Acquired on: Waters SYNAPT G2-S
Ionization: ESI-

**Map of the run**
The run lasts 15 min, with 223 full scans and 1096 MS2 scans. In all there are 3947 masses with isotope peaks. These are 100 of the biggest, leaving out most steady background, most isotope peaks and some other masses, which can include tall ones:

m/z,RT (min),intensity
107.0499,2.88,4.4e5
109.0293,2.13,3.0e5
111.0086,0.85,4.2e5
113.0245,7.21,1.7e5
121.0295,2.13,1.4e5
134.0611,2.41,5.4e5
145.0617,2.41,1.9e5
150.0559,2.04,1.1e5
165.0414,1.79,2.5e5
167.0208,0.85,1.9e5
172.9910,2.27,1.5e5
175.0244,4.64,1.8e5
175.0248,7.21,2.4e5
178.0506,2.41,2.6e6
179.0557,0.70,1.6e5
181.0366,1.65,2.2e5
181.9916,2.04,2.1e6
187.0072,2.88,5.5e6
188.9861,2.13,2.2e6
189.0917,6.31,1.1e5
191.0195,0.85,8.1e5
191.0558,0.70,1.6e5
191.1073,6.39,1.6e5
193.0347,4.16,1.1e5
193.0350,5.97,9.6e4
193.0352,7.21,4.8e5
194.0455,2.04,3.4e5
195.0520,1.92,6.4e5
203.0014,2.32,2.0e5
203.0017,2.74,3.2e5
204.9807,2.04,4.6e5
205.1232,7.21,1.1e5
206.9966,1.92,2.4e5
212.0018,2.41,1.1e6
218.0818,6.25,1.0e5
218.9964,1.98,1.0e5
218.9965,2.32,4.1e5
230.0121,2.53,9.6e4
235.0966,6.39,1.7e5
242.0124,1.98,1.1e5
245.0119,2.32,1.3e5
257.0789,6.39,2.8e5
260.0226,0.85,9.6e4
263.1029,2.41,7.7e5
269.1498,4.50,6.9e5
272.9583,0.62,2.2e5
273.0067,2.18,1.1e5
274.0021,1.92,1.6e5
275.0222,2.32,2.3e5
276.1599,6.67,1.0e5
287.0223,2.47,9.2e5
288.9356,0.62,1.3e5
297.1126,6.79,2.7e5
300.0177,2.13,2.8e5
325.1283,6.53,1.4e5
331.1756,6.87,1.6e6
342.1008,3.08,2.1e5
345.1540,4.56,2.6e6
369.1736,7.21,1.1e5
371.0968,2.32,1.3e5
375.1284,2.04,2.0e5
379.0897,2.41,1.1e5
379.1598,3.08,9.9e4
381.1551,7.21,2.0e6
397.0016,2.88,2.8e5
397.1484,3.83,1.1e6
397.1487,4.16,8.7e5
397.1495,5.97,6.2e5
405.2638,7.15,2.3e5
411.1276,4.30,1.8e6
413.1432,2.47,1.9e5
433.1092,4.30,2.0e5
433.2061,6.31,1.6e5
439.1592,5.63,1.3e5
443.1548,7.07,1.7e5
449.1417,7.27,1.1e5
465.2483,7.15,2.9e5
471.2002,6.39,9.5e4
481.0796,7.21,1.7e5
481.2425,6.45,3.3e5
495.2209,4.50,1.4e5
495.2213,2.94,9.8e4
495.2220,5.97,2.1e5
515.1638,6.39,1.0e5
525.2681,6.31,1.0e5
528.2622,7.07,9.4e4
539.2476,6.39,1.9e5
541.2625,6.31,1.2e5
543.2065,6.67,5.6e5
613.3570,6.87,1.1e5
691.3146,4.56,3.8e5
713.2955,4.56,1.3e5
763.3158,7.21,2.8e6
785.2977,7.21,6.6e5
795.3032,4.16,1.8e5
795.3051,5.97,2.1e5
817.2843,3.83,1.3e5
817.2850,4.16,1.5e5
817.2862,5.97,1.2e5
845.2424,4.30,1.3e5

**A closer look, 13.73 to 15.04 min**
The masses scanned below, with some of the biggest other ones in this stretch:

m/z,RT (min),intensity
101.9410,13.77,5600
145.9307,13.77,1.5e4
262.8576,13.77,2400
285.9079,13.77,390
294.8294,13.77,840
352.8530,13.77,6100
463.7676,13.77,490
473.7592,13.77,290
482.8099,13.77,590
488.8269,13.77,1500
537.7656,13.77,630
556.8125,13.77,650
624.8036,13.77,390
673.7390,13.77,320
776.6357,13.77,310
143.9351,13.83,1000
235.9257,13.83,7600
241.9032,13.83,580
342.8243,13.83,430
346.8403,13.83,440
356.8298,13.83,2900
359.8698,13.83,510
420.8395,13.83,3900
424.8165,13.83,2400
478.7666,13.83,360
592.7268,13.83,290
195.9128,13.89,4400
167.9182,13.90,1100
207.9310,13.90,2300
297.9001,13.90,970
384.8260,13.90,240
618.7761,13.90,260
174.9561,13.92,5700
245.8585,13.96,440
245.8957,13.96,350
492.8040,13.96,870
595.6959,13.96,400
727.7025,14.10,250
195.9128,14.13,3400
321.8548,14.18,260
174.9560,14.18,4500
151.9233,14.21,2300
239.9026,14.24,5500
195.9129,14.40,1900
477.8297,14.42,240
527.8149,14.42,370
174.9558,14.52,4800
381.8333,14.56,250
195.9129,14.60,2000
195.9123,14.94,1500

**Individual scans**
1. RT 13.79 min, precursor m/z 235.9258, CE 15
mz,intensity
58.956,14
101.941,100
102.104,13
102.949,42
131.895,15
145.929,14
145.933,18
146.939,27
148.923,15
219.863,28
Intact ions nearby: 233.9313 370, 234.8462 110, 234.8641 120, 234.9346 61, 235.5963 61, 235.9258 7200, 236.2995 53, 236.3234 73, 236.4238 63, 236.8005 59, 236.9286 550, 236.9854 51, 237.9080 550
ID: Likely inorganic or metal-containing ion. This scan alone may not settle the call.

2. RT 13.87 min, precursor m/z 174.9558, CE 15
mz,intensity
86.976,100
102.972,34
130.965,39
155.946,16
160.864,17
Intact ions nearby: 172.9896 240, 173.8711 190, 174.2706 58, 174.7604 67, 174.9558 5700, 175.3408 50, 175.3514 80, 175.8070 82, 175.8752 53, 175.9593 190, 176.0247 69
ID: Reads as calcium adduct ion (CaC4H2NO3Na-).

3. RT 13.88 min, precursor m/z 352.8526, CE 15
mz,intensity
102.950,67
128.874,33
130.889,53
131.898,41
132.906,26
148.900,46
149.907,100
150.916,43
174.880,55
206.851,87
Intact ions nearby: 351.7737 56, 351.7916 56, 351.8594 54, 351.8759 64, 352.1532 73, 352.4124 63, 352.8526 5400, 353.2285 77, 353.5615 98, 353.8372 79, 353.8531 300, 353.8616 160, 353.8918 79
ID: Likely inorganic or metal-containing ion. This scan alone may not settle the call.

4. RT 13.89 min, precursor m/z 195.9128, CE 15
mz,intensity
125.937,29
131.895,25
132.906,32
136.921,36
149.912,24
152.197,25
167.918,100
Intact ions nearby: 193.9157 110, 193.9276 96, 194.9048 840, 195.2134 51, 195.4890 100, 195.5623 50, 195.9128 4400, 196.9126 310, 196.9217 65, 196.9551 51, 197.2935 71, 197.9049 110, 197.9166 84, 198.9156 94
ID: Ion formula C5HCl3NO-; adduct and structure open. Much of the strong signal is not assigned to this ion.

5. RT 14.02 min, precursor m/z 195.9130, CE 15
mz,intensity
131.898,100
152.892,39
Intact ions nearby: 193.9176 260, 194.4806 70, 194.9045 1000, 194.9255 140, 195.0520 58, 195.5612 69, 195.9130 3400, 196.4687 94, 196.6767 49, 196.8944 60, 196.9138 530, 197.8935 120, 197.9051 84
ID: Ion formula C5HCl3NO-; adduct and structure open. This scan alone may not settle the call. Much of the strong signal is not assigned to this ion.

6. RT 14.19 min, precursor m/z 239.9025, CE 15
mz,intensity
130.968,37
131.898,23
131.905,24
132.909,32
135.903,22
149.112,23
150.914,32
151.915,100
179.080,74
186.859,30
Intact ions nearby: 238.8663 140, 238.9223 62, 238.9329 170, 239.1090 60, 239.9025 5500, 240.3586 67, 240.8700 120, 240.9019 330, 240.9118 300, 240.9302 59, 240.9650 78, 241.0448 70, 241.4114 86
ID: Likely inorganic or metal-containing ion. This scan alone may not settle the call.

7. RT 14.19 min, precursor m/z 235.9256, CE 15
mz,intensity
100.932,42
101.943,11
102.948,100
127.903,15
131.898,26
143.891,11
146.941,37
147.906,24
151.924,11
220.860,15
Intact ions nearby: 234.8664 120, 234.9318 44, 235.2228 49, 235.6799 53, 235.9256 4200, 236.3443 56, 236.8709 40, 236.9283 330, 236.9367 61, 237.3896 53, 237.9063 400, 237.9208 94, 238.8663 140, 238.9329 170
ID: Likely inorganic or metal-containing ion. This scan alone may not settle the call.

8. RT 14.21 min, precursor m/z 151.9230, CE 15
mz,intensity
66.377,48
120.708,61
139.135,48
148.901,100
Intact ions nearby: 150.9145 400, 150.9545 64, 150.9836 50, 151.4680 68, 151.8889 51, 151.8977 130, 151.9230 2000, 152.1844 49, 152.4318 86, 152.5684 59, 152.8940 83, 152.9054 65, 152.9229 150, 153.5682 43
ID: Likely inorganic or metal-containing ion. This scan alone may not settle the call.

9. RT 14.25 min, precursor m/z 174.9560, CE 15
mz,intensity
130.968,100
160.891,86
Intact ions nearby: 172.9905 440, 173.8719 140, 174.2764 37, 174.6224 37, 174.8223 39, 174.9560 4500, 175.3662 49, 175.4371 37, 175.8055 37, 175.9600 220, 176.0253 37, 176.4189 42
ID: Likely inorganic or metal-containing ion.

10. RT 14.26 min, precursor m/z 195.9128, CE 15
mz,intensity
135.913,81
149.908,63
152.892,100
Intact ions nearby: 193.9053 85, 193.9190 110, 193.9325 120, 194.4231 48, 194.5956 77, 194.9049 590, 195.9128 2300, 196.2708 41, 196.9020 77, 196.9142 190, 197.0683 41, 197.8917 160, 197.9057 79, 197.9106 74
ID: Tentative composition C5HCl3NO-.

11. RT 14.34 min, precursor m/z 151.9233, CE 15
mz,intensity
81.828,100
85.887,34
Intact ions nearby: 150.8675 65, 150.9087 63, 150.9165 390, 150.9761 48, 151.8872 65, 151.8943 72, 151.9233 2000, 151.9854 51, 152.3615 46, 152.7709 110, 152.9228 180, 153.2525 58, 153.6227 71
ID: Likely inorganic or metal-containing ion. This scan alone may not settle the call.

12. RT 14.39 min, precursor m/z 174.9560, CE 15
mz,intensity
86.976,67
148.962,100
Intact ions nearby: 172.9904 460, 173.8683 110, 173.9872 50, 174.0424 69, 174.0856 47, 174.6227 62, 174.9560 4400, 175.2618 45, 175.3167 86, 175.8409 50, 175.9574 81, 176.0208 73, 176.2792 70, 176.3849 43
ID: Likely inorganic or metal-containing ion. This scan alone may not settle the call.

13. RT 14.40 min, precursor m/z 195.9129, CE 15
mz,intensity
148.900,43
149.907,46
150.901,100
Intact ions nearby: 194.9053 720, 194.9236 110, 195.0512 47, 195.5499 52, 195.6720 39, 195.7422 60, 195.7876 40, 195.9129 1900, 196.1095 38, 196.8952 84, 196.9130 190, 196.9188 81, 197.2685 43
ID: Likely inorganic or metal-containing ion.

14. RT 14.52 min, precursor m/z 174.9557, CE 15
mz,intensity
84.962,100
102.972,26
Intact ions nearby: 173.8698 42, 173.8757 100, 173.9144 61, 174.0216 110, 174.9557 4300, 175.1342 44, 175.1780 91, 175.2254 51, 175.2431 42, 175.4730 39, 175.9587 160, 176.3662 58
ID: Likely inorganic or metal-containing ion. This scan alone may not settle the call.

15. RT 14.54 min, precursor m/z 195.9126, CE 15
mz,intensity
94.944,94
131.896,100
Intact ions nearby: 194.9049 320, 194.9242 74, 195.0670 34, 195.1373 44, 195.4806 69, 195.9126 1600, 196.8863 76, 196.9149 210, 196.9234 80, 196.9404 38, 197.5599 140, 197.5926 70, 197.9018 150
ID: Tentative composition C5HCl3NO-. This scan alone may not settle the call. Much of the strong signal is not assigned to this ion.

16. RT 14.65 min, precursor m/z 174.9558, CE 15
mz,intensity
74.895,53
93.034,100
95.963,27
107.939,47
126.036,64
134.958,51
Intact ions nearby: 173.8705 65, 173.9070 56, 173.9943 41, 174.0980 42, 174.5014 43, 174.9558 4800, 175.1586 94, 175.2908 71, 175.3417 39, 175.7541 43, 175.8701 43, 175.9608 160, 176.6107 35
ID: Likely inorganic or metal-containing ion. This scan alone may not settle the call.

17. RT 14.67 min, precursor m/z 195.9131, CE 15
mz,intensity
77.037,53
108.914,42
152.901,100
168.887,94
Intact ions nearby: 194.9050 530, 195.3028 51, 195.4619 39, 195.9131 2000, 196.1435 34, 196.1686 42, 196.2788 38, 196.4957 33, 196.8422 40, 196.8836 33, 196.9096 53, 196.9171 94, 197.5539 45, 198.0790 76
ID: Tentative composition C5HCl3NO-. Much of the strong signal is not assigned to this ion.

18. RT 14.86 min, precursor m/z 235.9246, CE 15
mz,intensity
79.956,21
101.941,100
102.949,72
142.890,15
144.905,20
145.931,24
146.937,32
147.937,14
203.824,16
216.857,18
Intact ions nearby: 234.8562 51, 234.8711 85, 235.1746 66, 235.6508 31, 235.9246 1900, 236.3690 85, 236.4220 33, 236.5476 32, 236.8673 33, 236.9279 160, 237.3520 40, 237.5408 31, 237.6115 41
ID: Likely inorganic or metal-containing ion.

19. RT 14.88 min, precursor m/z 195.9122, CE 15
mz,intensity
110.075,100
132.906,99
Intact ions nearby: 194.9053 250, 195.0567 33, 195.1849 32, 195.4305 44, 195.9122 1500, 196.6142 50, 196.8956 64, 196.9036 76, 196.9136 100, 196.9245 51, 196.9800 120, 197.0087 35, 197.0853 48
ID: Tentative composition C5HCl3NO-. This scan alone may not settle the call. Much of the strong signal is not assigned to this ion.

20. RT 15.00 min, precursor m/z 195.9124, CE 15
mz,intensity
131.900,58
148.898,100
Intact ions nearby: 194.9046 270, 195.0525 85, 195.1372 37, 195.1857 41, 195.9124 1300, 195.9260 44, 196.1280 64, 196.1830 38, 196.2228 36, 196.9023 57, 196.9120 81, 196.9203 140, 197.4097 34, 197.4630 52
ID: Tentative composition C5HCl3NO-. This scan alone may not settle the call. Much of the strong signal is not assigned to this ion.

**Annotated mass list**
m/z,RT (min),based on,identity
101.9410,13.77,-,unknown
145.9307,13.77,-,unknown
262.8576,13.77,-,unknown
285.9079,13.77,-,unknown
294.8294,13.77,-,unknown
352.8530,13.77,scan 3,probably an inorganic or metal-containing ion
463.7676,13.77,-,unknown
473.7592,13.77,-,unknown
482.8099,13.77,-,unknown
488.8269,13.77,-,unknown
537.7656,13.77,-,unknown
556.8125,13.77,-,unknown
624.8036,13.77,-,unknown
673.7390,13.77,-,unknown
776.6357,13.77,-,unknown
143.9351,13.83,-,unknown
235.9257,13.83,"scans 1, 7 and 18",probably an inorganic or metal-containing ion
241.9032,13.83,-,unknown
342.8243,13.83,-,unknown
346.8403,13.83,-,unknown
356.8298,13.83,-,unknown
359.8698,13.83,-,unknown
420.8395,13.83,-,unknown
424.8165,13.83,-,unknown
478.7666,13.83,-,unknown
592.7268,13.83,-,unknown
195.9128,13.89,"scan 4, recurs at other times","probably C5HCl3NO- (the spectrum may be mixed) (perhaps background, or a peak's tail)"
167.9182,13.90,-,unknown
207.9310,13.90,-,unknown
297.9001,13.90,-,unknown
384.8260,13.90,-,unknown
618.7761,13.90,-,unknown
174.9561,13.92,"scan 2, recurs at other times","probably a calcium adduct ion (perhaps background, or a peak's tail)"
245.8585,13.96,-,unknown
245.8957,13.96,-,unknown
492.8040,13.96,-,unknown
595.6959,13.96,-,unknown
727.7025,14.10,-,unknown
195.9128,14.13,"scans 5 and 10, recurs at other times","probably C5HCl3NO- (the spectrum may be mixed) (perhaps background, or a peak's tail)"
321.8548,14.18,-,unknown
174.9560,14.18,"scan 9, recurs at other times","probably an inorganic or metal-containing ion (perhaps background, or a peak's tail)"
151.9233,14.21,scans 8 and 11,probably an inorganic or metal-containing ion
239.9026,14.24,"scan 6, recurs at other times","probably an inorganic or metal-containing ion (perhaps background, or a peak's tail)"
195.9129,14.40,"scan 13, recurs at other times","probably an inorganic or metal-containing ion (perhaps background, or a peak's tail)"
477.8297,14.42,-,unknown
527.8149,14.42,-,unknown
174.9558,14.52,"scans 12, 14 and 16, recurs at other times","probably an inorganic or metal-containing ion (perhaps background, or a peak's tail)"
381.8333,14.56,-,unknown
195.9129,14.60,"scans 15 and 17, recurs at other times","tentatively C5HCl3NO- (the spectrum may be mixed) (perhaps background, or a peak's tail)"
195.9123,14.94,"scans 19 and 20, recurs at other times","tentatively C5HCl3NO- (the spectrum may be mixed) (perhaps background, or a peak's tail)"